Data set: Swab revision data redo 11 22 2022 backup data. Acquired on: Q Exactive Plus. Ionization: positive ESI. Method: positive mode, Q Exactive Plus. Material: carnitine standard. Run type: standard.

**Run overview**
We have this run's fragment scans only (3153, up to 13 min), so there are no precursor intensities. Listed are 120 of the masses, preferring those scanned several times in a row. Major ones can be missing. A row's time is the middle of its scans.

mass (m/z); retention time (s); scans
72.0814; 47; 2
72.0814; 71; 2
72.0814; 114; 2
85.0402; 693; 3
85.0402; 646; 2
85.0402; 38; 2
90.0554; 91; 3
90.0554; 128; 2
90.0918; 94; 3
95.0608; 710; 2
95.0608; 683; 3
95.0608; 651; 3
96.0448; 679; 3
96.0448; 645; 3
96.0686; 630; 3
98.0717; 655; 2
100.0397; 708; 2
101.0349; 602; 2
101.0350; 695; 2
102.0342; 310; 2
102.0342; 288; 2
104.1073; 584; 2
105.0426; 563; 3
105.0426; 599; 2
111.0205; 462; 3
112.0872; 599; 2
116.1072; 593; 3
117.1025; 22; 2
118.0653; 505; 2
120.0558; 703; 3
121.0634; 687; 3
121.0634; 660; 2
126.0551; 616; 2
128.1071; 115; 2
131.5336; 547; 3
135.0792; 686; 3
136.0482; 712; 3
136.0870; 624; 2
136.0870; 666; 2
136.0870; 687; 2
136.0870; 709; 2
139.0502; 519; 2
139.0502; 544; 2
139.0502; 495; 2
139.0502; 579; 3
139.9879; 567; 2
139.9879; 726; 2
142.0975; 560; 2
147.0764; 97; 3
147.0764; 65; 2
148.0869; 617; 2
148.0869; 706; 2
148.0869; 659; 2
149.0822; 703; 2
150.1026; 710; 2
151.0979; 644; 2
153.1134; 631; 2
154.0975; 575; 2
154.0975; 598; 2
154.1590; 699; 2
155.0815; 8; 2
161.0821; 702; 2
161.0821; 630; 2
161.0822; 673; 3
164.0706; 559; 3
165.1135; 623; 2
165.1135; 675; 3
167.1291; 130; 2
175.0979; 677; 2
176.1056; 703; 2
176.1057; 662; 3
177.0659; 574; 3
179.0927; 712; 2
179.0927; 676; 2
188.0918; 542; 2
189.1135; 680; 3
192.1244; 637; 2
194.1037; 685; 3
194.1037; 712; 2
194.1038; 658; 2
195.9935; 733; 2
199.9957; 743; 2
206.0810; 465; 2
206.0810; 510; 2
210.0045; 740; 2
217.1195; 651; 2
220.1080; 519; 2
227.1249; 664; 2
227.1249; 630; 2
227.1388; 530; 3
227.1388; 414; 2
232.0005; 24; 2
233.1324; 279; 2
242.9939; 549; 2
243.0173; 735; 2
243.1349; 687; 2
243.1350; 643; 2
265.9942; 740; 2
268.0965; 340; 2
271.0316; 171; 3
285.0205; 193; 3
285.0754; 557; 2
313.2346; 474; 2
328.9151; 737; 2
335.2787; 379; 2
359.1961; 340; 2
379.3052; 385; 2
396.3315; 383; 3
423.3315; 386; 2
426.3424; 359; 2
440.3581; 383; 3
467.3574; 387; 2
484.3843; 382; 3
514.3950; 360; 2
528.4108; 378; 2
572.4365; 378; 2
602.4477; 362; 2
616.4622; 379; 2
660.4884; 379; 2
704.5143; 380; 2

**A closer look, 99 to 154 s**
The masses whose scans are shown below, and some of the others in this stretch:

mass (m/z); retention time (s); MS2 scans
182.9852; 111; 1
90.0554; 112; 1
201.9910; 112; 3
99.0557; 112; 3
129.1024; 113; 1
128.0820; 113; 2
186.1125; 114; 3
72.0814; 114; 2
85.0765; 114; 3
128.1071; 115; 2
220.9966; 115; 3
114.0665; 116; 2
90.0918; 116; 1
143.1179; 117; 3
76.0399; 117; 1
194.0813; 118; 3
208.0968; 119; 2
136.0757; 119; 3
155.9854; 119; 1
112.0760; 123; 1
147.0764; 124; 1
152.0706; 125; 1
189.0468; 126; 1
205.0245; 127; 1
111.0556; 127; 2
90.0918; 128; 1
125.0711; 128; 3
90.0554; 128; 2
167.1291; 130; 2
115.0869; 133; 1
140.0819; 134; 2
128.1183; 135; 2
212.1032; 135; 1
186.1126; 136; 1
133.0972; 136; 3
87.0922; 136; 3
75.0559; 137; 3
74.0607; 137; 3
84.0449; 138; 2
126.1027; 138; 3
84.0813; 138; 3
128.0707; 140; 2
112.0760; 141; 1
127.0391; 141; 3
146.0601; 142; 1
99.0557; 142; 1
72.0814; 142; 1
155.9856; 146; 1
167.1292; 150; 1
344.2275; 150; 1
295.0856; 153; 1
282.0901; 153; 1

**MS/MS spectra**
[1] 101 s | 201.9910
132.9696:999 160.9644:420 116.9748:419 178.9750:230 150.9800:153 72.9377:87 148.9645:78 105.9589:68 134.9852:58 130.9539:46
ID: Reads as inorganic or metal-containing ion. Estimated probability 0.80.

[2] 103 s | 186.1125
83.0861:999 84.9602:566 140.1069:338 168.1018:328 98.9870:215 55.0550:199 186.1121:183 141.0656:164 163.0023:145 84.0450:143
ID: Ion C9H16NO3+, likely [M+H]+ of C9H15NO3; structure open. Estimated probability 0.82.
Peak assignments:
  186.1121 precursor
  168.1018 C9H14NO2+
  140.1069 C8H14NO+
  84.0450 C4H6NO+
  83.0861 C6H11+
  55.0550 C4H7+

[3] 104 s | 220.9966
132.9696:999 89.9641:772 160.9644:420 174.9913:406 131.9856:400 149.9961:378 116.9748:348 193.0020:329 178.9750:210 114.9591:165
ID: Reads as inorganic or metal-containing ion. Estimated probability 0.80.

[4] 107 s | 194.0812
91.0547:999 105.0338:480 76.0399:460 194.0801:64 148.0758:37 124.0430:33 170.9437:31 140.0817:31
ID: [M+H]+ of C10H11NO3; a weak lead is Phenylacetylglycine, O=C(O)CNC(=O)Cc1ccccc1 or something close to it. Estimated probability 0.52.
Possible structures for C10H11NO3 [M+H]+ (probability):
  Phenylacetylglycine, O=C(O)CNC(=O)Cc1ccccc1: 0.36
  something else: 0.64
Peak assignments:
  194.0801 precursor
  105.0338 C7H5O+
  91.0547 C7H7+
  76.0399 C2H6NO2+

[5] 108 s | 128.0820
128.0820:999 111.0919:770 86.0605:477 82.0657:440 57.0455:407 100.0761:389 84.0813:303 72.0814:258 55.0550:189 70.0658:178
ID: Ion formula C5H10N3O+; adduct and structure open.

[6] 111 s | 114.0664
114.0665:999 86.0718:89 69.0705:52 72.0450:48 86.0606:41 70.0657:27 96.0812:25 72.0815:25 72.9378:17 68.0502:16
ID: Ion formula C4H8N3O+; adduct and structure open.

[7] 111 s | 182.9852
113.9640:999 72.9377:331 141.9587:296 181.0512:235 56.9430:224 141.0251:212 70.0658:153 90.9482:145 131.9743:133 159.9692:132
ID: Reads as iron adduct ion (FeC5H7N2O2+). Estimated probability 0.91.

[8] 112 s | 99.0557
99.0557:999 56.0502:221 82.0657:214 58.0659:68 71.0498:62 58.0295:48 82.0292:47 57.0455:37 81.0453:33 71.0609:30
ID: Ion C4H7N2O+, likely [M+H]+ of C4H6N2O; structure open. Estimated probability 0.89.
Peak assignments:
  99.0557 precursor
  82.0292 C4H4NO+
  81.0453 C4H5N2+
  71.0609 C3H7N2+
  58.0295 C2H4NO+
  57.0455 C2H5N2+
  56.0502 C3H6N+

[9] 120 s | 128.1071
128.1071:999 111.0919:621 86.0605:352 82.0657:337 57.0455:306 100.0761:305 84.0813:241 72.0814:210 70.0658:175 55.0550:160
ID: Ion formula C7H14NO+; adduct and structure open. Estimated probability 1.00.
Peak assignments:
  128.1071 precursor
  100.0761 C5H10NO+
  86.0605 C4H8NO+
  84.0813 C5H10N+
  82.0657 C5H8N+
  72.0814 C4H10N+
  70.0658 C4H8N+
  55.0550 C4H7+

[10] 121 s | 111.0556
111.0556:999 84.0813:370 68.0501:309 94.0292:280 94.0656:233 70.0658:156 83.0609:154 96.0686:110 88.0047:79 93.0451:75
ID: Precursor loses NH3 to 94.0292, H2O to 93.0451, CO to 83.0609, HNCO to 68.0501. Small ions: 94.0292 C5H4NO+, 93.0451 C5H5N2+, 83.0609 C4H7N2+, 68.0501 C4H6N+.

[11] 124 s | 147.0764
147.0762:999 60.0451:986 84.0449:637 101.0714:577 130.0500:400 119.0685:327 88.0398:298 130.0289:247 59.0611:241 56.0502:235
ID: Ion C5H11N2O3+, likely [M+H]+ of C5H10N2O3; structure open. Estimated probability 0.80. Likely class: Carboxylic acids and derivatives.
Peak assignments:
  147.0762 precursor
  130.0500 C5H8NO3+
  101.0714 C4H9N2O+
  88.0398 C3H6NO2+
  84.0449 C4H6NO+
  60.0451 C2H6NO+
  59.0611 C2H7N2+
  56.0502 C3H6N+

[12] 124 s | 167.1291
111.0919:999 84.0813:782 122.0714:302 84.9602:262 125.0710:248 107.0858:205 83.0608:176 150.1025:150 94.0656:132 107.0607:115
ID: Ion formula C8H15N4+; adduct and structure open. Estimated probability 0.99.
Peak assignments:
  150.1025 C8H12N3+
  122.0714 C6H8N3+
  111.0919 C6H11N2+
  107.0607 C6H7N2+
  94.0656 C6H8N+
  84.0813 C5H10N+
  83.0608 C4H7N2+

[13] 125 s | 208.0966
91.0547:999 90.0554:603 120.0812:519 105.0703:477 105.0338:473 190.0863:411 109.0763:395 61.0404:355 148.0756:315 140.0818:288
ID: Ion C11H14NO3+, likely [M+H]+ of C11H13NO3; structure open. Estimated probability 0.87.
Peak assignments:
  190.0863 C11H12NO2+
  148.0756 C9H10NO+
  120.0812 C8H10N+
  105.0703 C8H9+
  105.0338 C7H5O+
  91.0547 C7H7+
  90.0554 C3H8NO2+

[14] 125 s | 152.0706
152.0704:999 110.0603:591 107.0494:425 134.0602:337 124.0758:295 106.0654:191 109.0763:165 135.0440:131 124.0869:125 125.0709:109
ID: Ion formula C8H10NO2+; adduct and structure open. Estimated probability 1.00.
Peak assignments:
  152.0704 precursor
  135.0440 C8H7O2+
  134.0602 C8H8NO+
  124.0758 C7H10NO+
  110.0603 C6H8NO+
  107.0494 C7H7O+
  106.0654 C7H8N+

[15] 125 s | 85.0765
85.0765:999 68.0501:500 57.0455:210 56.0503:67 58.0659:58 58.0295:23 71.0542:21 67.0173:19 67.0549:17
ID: Ion formula C4H9N2+; adduct and structure open. Estimated probability 1.00.
Possible structures for C4H8N2 [M+H]+ (probability):
  4-aminobutanenitrile, N#CCCCN: 0.06
  2-methylpropane-1,3-diimine, CC(C=N)C=N: 0.04
  something else: 0.90
Peak assignments:
  85.0765 precursor
  68.0501 C4H6N+
  58.0659 C3H8N+
  57.0455 C2H5N2+
  56.0503 C3H6N+

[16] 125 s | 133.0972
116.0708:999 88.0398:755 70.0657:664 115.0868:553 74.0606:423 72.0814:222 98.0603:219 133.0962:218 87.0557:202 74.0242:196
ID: Ion C5H13N2O2+, likely [M+H]+ of C5H12N2O2; structure open. Estimated probability 0.82.
Peak assignments:
  133.0962 precursor
  116.0708 C5H10NO2+
  115.0868 C5H11N2O+
  98.0603 C5H8NO+
  88.0398 C3H6NO2+
  87.0557 C3H7N2O+
  74.0606 C3H8NO+
  74.0242 C2H4NO2+
  72.0814 C4H10N+
  70.0657 C4H8N+

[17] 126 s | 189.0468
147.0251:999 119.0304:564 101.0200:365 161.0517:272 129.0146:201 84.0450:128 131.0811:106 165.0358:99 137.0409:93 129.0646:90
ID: Precursor loses CO to 161.0517.

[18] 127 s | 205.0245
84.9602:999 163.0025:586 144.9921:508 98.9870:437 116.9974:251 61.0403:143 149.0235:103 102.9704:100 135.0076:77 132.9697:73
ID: Reads as calcium adduct ion (CaC3H9N4O4+). Estimated probability 0.78.

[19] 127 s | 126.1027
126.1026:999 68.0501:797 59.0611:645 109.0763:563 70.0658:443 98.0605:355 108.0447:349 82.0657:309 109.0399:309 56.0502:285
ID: Ion C6H12N3+, likely [M+H]+ of C6H11N3; structure open. Estimated probability 0.94.
Peak assignments:
  126.1026 precursor
  109.0763 C6H9N2+
  82.0657 C5H8N+
  70.0658 C4H8N+
  68.0501 C4H6N+
  59.0611 C2H7N2+
  56.0502 C3H6N+

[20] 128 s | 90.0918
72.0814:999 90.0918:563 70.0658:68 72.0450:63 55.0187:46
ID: [M+H]+ of C4H11NO; best candidate, uncertain: Dimethylethanolamine, CN(C)CCO. Estimated probability 0.66. Likely class: Organonitrogen compounds.
Possible structures for C4H11NO [M+H]+ (probability):
  Dimethylethanolamine, CN(C)CCO: 0.66
  something else: 0.34
Peak assignments:
  90.0918 precursor
  72.0814 C4H10N+

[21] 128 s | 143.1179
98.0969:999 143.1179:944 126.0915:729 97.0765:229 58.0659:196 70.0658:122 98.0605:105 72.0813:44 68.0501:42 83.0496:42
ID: Ion C7H15N2O+, likely [M+H]+ of C7H14N2O; structure open. Estimated probability 0.73.
Peak assignments:
  143.1179 precursor
  126.0915 C7H12NO+
  98.0969 C6H12N+
  98.0605 C5H8NO+
  97.0765 C5H9N2+
  83.0496 C5H7O+
  72.0813 C4H10N+
  70.0658 C4H8N+
  68.0501 C4H6N+
  58.0659 C3H8N+

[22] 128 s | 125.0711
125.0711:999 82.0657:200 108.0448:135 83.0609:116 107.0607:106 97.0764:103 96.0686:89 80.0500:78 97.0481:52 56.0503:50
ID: Ion formula C6H9N2O+; adduct and structure open. Estimated probability 1.00.
Peak assignments:
  125.0711 precursor
  108.0448 C6H6NO+
  107.0607 C6H7N2+
  97.0764 C5H9N2+
  83.0609 C4H7N2+
  82.0657 C5H8N+
  80.0500 C5H6N+
  56.0503 C3H6N+

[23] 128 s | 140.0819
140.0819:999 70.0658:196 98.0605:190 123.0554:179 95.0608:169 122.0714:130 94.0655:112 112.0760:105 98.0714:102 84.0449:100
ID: Ion formula C6H10N3O+; adduct and structure open. Estimated probability 0.99.
Peak assignments:
  140.0819 precursor
  123.0554 C6H7N2O+
  122.0714 C6H8N3+
  98.0714 C4H8N3+
  98.0605 C5H8NO+
  95.0608 C5H7N2+
  84.0449 C4H6NO+
  70.0658 C4H8N+

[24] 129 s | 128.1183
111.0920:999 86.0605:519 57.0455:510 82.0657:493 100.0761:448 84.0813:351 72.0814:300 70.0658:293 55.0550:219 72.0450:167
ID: Ion formula C6H14N3+; adduct and structure open. Estimated probability 1.00.
Peak assignments:
  111.0920 C6H11N2+
  84.0813 C5H10N+
  82.0657 C5H8N+
  72.0814 C4H10N+
  70.0658 C4H8N+
  57.0455 C2H5N2+
  55.0550 C4H7+

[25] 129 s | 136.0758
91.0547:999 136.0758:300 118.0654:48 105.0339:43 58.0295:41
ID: Ion formula C8H10NO+; adduct and structure open. Estimated probability 1.00.
Peak assignments:
  136.0758 precursor
  118.0654 C8H8N+
  105.0339 C7H5O+
  91.0547 C7H7+
  58.0295 C2H4NO+

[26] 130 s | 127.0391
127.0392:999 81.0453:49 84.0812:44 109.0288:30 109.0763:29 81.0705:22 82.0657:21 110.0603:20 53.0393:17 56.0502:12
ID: Precursor loses H2O to 109.0288, C2H2O3 to 53.0393. Small ions: 109.0288 C6H5O2+, 81.0453 C4H5N2+, 53.0393 C4H5+.

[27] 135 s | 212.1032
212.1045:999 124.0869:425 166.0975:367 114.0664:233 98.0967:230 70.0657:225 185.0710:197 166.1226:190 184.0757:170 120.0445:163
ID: Precursor loses CH2O2 to 166.0975. Ranked ion formulas (unconfirmed): C9H14N3O3+ 0.86. If right, neutral C9H13N3O3, [M+H]+. Assuming C9H14N3O3+: fragment formulas: 166.0975 C8H12N3O+, 124.0869 C6H10N3+, 120.0445 C7H6NO+, 114.0664 C4H8N3O+, 98.0967 C6H12N+, 70.0657 C4H8N+.

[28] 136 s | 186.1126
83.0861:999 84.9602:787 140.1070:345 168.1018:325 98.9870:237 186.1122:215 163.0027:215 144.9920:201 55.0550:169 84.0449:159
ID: Ion C9H16NO3+, likely [M+H]+ of C9H15NO3; structure open. Estimated probability 0.82.
Peak assignments:
  186.1122 precursor
  168.1018 C9H14NO2+
  140.1070 C8H14NO+
  84.0449 C4H6NO+
  83.0861 C6H11+
  55.0550 C4H7+

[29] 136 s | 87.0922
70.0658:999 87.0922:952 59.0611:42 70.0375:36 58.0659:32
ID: Ion C4H11N2+, likely [M+H]+ of C4H10N2; structure open. Estimated probability 0.87.
Peak assignments:
  87.0922 precursor
  70.0658 C4H8N+
  59.0611 C2H7N2+

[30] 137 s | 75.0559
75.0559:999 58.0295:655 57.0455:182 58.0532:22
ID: Tentative composition C2H7N2O+. Estimated probability 0.83.
Possible structures for C2H6N2O [M+H]+ (probability):
  Acethydrazide, CC(=O)NN: 0.18
  1-hydroxyaziridin-2-amine, NC1CN1O: 0.12
  Methylurea, CNC(N)=O: 0.06
  3-aminoaziridin-2-ol, NC1NC1O: 0.06
  something else: 0.58
Peak assignments:
  75.0559 precursor
  58.0295 C2H4NO+
  57.0455 C2H5N2+

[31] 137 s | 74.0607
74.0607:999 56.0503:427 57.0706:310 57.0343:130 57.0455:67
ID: Tentative composition C3H8NO+. Estimated probability 0.89.
Possible structures for C3H7NO [M+H]+ (probability):
  2-aminoprop-2-en-1-ol, C=C(N)CO: 0.15
  N-Methylacetamide, CNC(C)=O: 0.11
  Propanamide, CCC(N)=O: 0.09
  3-aminoprop-2-en-1-ol, NC=CCO: 0.08
  Aminoacetone, CC(=O)CN: 0.07
  something else: 0.50
Peak assignments:
  74.0607 precursor
  57.0343 C3H5O+
  56.0503 C3H6N+

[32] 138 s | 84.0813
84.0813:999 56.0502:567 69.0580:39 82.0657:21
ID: Ion C5H10N+, likely [M+H]+ of C5H9N; structure open. Estimated probability 0.73.
Possible structures for C5H9N [M+H]+ (probability):
  Pentanenitrile, CCCCC#N: 0.13
  N-ethylcyclopropen-1-amine, CCNC1=CC1: 0.04
  something else: 0.83
Peak assignments:
  84.0813 precursor
  56.0502 C3H6N+

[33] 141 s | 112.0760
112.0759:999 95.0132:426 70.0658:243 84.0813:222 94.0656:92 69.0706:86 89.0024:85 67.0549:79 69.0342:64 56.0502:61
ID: Ion C6H10NO+, likely [M+H]+ of C6H9NO; structure open. Estimated probability 0.78.
Peak assignments:
  112.0759 precursor
  94.0656 C6H8N+
  84.0813 C5H10N+
  70.0658 C4H8N+
  69.0706 C5H9+
  69.0342 C4H5O+
  67.0549 C5H7+
  56.0502 C3H6N+

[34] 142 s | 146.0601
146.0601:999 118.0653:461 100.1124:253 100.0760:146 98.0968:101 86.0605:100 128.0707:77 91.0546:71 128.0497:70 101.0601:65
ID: Ion formula C9H8NO+; adduct and structure open.

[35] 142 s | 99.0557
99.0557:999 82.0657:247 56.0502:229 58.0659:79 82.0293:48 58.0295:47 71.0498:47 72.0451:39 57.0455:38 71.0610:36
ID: Ion C4H7N2O+, likely [M+H]+ of C4H6N2O; structure open. Estimated probability 0.85.
Peak assignments:
  99.0557 precursor
  82.0293 C4H4NO+
  72.0451 C3H6NO+
  71.0610 C3H7N2+
  58.0295 C2H4NO+
  57.0455 C2H5N2+
  56.0502 C3H6N+

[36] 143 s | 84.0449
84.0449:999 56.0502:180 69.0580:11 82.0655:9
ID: Ion C4H6NO+, likely [M+H]+ of C4H5NO; structure open. Estimated probability 0.80.
Peak assignments:
  84.0449 precursor
  56.0502 C3H6N+

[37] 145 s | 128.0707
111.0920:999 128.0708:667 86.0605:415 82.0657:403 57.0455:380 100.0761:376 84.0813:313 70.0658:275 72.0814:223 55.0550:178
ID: Ion formula C6H10NO2+; adduct and structure open. Estimated probability 1.00.
Possible structures (probability):
  N-Isobutyrylglycine, CC(C)C(=O)NCC(=O)O as [M+H-H2O]+: 0.11
  N-butyrylglycine, CCCC(=O)NCC(=O)O as [M+H-H2O]+: 0.04
  Baikiain, O=C(O)C1CC=CCN1 as [M+H]+: 0.03
  something else: 0.82
Peak assignments:
  128.0708 precursor
  100.0761 C5H10NO+
  86.0605 C4H8NO+
  84.0813 C5H10N+
  82.0657 C5H8N+
  72.0814 C4H10N+
  70.0658 C4H8N+
  55.0550 C4H7+

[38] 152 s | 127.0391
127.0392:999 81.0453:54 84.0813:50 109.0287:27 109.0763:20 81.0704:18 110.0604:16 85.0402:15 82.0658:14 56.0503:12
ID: Precursor loses H2O to 109.0287. Small ions: 109.0287 C6H5O2+, 85.0402 C3H5N2O+, 81.0453 C4H5N2+.

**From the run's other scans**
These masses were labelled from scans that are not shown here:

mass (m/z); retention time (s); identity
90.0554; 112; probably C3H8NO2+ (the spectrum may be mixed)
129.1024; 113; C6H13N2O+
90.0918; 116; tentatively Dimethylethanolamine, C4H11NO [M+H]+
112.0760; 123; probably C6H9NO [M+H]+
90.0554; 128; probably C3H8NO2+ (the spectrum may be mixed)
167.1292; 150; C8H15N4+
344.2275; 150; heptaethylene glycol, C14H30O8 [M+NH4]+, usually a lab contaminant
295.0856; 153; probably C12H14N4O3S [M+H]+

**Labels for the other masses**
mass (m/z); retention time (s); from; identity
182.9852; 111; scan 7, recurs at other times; probably an iron adduct ion (perhaps background, or a peak's tail)
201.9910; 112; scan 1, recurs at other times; probably an inorganic or metal-containing ion (perhaps background, or a peak's tail)
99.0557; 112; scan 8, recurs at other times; probably C4H6N2O [M+H]+ (perhaps background, or a peak's tail)
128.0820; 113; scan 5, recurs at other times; probably C5H10N3O+ (perhaps background, or a peak's tail)
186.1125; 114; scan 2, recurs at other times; probably C9H15NO3 [M+H]+ (perhaps background, or a peak's tail)
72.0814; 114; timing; probably [M+H-H2O]+ of the molecule that gives 90.0918 (tentatively Dimethylethanolamine)
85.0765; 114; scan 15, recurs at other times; C4H9N2+ (perhaps background, or a peak's tail)
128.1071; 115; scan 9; C7H14NO+
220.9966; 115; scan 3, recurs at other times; probably an inorganic or metal-containing ion (perhaps background, or a peak's tail)
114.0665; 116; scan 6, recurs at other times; probably C4H8N3O+ (perhaps background, or a peak's tail)
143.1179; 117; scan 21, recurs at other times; probably C7H14N2O [M+H]+ (perhaps background, or a peak's tail)
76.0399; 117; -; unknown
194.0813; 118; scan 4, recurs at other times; tentatively Phenylacetylglycine or an isomer, C10H11NO3 [M+H]+ (perhaps background, or a peak's tail)
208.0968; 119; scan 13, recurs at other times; probably C11H13NO3 [M+H]+ (perhaps background, or a peak's tail)
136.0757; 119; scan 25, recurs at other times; C8H10NO+ (perhaps background, or a peak's tail)
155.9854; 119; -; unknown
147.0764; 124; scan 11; probably C5H10N2O3 [M+H]+
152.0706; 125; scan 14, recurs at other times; C8H10NO2+ (perhaps background, or a peak's tail)
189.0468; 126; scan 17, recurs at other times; unknown (perhaps background, or a peak's tail)
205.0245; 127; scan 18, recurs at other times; probably a calcium adduct ion (perhaps background, or a peak's tail)
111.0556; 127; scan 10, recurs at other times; unknown (perhaps background, or a peak's tail)
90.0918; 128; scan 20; tentatively Dimethylethanolamine, C4H11NO [M+H]+
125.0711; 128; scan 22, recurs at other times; C6H9N2O+ (perhaps background, or a peak's tail)
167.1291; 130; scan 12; C8H15N4+
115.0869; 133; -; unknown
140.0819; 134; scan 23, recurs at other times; C6H10N3O+ (perhaps background, or a peak's tail)
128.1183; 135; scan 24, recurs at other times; C6H14N3+ (perhaps background, or a peak's tail)
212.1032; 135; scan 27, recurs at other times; unknown (perhaps background, or a peak's tail)
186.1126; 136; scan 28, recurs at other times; probably C9H15NO3 [M+H]+ (perhaps background, or a peak's tail)
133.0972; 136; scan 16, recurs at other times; probably C5H12N2O2 [M+H]+ (perhaps background, or a peak's tail)
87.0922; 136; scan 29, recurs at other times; probably C4H10N2 [M+H]+ (perhaps background, or a peak's tail)
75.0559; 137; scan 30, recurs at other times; tentatively C2H7N2O+ (perhaps background, or a peak's tail)
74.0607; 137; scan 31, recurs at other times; tentatively C3H8NO+ (perhaps background, or a peak's tail)
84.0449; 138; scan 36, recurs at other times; probably C4H5NO [M+H]+ (perhaps background, or a peak's tail)
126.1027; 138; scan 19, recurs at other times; probably C6H11N3 [M+H]+ (perhaps background, or a peak's tail)
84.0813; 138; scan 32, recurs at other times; probably C5H9N [M+H]+ (perhaps background, or a peak's tail)
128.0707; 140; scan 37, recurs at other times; C6H10NO2+ (perhaps background, or a peak's tail)
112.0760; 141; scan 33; probably C6H9NO [M+H]+
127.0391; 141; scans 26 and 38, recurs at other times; unknown (perhaps background, or a peak's tail)
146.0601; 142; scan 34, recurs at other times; probably C9H8NO+ (perhaps background, or a peak's tail)
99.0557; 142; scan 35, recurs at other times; probably C4H6N2O [M+H]+ (perhaps background, or a peak's tail)
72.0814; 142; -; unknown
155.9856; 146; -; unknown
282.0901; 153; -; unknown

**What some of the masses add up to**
- At 116 s, 2 masses probably come from one molecule, tentatively Dimethylethanolamine (C4H11NO): 90.0918 [M+H]+ and 72.0814 [M+H-H2O]+.